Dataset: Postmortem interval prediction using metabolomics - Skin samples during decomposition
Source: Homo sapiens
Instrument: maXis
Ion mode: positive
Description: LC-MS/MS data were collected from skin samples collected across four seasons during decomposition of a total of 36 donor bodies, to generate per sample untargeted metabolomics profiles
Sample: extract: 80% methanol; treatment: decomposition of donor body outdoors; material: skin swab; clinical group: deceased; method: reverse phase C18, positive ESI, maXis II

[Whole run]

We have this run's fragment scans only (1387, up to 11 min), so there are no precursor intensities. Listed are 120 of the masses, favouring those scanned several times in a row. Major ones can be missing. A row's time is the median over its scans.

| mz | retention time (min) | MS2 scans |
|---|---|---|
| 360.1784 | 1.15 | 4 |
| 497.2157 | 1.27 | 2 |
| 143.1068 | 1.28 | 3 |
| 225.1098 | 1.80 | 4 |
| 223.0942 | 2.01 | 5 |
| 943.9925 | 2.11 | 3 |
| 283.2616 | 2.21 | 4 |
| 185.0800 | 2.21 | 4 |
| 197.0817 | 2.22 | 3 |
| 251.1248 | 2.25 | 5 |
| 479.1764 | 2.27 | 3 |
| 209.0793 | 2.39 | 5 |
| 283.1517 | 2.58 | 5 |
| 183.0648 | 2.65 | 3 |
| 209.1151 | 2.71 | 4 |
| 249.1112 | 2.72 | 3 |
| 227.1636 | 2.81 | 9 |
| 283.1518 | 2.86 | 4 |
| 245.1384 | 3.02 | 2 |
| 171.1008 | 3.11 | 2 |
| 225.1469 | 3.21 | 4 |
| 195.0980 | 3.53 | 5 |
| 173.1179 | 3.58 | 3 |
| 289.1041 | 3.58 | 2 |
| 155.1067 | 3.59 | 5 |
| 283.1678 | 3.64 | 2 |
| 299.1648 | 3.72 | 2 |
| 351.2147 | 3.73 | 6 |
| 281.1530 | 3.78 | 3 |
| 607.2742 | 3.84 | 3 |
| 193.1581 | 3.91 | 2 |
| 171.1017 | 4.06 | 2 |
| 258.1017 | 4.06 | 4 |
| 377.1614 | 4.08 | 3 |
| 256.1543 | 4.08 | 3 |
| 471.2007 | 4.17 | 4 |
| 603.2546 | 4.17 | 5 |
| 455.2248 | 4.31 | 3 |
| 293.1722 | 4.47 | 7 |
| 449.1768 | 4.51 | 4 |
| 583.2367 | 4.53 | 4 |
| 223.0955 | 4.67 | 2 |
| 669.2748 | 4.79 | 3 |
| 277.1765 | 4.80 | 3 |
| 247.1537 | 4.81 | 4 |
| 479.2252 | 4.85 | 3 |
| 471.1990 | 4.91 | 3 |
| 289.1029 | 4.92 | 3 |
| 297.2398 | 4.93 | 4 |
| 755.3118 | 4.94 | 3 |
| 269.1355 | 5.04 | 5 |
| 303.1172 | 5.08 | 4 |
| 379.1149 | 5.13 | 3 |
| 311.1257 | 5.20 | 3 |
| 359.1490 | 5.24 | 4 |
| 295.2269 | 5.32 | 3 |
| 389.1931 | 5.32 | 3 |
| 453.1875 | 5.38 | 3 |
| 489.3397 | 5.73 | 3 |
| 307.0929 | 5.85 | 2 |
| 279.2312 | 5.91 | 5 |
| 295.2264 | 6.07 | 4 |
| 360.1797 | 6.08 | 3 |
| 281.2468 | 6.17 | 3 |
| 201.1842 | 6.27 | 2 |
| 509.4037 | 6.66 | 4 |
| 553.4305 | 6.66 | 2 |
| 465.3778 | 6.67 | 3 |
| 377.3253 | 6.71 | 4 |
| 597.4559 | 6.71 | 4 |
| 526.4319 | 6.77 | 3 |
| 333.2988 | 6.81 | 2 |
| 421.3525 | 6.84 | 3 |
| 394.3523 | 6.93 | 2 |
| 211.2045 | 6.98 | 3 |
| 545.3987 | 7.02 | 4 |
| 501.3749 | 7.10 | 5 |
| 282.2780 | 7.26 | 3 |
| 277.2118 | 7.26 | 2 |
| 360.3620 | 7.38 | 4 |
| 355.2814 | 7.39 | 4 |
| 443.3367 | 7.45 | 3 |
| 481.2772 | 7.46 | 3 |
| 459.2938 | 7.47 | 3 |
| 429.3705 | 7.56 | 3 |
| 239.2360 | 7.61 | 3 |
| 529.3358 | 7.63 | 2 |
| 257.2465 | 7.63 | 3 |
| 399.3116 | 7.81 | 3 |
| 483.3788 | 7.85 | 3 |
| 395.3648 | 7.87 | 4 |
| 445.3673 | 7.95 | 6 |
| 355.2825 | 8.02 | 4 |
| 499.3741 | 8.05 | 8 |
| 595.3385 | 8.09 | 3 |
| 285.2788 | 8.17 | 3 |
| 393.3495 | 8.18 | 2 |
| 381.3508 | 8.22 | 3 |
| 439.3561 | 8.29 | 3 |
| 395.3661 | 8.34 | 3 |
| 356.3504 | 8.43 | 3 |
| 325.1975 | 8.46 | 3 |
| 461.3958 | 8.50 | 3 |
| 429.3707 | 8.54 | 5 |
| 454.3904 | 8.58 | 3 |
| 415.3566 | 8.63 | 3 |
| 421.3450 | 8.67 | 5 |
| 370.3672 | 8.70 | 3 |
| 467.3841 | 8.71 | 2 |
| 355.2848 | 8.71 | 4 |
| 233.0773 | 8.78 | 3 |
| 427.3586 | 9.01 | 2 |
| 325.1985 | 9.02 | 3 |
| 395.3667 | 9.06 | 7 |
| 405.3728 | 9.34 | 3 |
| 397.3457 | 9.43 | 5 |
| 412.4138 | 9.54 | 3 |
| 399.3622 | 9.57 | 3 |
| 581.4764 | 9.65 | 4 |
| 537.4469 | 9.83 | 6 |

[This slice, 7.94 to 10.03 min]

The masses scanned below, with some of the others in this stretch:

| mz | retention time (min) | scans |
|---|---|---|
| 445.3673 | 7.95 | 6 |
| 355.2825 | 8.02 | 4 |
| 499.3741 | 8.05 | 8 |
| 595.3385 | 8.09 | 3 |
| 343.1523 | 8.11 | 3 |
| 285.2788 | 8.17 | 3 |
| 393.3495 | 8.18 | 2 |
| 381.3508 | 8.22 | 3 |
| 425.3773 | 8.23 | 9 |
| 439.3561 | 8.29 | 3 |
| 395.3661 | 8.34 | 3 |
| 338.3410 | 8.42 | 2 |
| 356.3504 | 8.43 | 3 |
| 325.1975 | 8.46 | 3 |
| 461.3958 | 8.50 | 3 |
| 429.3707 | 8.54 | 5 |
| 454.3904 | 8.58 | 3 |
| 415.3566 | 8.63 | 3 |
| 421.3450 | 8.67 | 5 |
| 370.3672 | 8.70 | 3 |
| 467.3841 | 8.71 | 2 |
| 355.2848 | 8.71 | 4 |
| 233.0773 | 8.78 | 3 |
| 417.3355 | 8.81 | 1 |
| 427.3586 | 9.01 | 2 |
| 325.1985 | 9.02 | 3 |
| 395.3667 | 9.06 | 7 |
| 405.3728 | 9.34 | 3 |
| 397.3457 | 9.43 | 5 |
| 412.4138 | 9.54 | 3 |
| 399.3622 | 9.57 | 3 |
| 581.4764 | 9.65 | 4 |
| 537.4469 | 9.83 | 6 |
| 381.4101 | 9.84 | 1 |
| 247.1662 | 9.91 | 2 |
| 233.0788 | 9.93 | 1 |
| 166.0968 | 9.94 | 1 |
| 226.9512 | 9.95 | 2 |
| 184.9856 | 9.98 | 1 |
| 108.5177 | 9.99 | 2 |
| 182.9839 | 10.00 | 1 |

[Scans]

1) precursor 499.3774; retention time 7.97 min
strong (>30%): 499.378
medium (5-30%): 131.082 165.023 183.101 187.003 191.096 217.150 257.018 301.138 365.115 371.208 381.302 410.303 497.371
Ion formula probably C32H51O4+. The call may need more than this one scan.

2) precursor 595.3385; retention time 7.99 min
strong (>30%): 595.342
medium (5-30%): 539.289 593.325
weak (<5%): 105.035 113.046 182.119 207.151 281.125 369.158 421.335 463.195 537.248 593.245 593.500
Ion formula probably C30H52NaO10+. This ion alone may not settle the call.

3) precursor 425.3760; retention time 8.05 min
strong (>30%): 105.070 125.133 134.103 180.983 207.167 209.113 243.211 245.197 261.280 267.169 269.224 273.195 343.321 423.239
Ion formula probably C30H49O+. This scan alone may not settle the call. Some main peaks are unassigned, so the spectrum may be mixed.

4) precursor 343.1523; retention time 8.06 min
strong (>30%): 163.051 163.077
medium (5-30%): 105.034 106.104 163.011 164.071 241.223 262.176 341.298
The ion is C20H23O5+. This scan alone may not settle the call. Some main peaks are unassigned, so the spectrum may be mixed.

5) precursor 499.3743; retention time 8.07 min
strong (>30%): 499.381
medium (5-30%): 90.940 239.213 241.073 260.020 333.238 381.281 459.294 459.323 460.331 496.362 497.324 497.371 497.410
Ion formula probably C30H52NaO4+. This ion alone may not settle the call.

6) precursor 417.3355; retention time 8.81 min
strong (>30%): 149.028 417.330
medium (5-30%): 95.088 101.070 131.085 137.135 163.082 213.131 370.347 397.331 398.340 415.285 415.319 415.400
Mass differences fit HF to 397.331. Low-mass fragments fit 101.070 C4H9N2O+. No confident formula. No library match.

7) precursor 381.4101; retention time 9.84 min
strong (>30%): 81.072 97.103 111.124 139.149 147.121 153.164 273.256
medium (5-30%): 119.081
Low-mass fragments fit 153.164 C11H21+, 139.149 C10H19+, 97.103 C7H13+. No confident formula. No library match.

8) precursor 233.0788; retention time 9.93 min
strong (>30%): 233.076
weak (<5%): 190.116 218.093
The ion is C11H14NaO4+. This ion alone may not settle the call.

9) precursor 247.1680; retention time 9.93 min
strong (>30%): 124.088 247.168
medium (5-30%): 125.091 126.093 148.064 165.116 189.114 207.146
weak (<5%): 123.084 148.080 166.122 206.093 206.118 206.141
The ion is C12H19N6+. This scan alone may not settle the call.
Peak assignments: 124.088 C6H10N3+; 189.114 C10H13N4+; 206.141 C10H16N5+; 247.168 precursor

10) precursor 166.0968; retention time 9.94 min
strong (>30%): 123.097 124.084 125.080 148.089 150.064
The ion is C8H12N3O+. This scan alone may not settle the call.

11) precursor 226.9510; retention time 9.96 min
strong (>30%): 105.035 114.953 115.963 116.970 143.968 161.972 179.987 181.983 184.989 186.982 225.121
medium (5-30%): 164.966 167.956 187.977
Reads as salt cluster ion. This scan alone may not settle the call.

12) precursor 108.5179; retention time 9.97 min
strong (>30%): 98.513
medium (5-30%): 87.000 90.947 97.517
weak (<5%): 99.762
Reads as inorganic or metal-containing ion. This scan alone may not settle the call.

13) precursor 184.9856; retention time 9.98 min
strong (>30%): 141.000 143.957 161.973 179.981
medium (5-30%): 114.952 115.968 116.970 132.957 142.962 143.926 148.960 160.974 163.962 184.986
Reads as inorganic or metal-containing ion. This scan alone may not settle the call.

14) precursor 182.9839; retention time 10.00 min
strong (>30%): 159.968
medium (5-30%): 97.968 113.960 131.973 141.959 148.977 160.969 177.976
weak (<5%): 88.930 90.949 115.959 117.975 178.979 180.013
Reads as inorganic or metal-containing ion.

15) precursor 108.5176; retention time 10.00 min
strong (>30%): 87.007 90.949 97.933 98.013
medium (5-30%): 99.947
Reads as inorganic or metal-containing ion. This scan alone may not settle the call.

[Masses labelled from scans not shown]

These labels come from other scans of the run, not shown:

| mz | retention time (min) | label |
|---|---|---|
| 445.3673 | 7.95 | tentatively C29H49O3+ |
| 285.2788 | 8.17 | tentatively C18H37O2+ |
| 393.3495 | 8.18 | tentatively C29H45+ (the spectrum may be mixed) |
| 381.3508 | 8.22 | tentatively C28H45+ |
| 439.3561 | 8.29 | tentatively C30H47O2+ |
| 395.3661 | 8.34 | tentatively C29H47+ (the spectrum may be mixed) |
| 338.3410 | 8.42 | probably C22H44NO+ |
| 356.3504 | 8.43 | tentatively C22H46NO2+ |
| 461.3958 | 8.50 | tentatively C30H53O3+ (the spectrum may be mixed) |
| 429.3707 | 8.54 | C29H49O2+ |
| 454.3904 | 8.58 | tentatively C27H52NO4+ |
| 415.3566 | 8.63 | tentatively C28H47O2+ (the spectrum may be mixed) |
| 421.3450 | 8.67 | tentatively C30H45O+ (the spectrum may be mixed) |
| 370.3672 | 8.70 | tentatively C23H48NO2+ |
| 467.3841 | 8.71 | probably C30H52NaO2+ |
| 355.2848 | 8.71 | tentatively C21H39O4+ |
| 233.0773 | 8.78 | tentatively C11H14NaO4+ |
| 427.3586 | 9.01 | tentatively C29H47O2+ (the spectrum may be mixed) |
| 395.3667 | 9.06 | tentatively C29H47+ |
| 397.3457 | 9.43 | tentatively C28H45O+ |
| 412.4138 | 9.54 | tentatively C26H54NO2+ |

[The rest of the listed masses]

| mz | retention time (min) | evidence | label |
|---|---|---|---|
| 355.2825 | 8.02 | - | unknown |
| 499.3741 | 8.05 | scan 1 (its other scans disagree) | tentatively C32H51O4+ |
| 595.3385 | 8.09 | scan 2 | tentatively C30H52NaO10+ |
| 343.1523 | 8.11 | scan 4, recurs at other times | probably C20H23O5+ (the spectrum may be mixed) (perhaps background, or a peak's tail) |
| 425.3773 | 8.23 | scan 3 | tentatively C30H49O+ (the spectrum may be mixed) |
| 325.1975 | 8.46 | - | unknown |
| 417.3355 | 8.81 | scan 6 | unknown |
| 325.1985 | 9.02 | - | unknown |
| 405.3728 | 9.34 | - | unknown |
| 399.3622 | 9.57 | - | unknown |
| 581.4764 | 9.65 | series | likely an ethoxylated polymer, one of a series 44.026 Da apart in neutral mass |
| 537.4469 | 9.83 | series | likely an ethoxylated polymer, one of a series 44.026 Da apart in neutral mass |
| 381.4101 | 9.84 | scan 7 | unknown |
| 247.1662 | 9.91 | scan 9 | probably C12H19N6+ |
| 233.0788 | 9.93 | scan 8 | probably C11H14NaO4+ |
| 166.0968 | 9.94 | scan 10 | probably C8H12N3O+ |
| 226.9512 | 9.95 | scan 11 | probably a salt cluster ion |
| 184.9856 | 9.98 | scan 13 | probably an inorganic or metal-containing ion |
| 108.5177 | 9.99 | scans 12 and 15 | probably an inorganic or metal-containing ion |
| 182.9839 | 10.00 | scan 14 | probably an inorganic or metal-containing ion |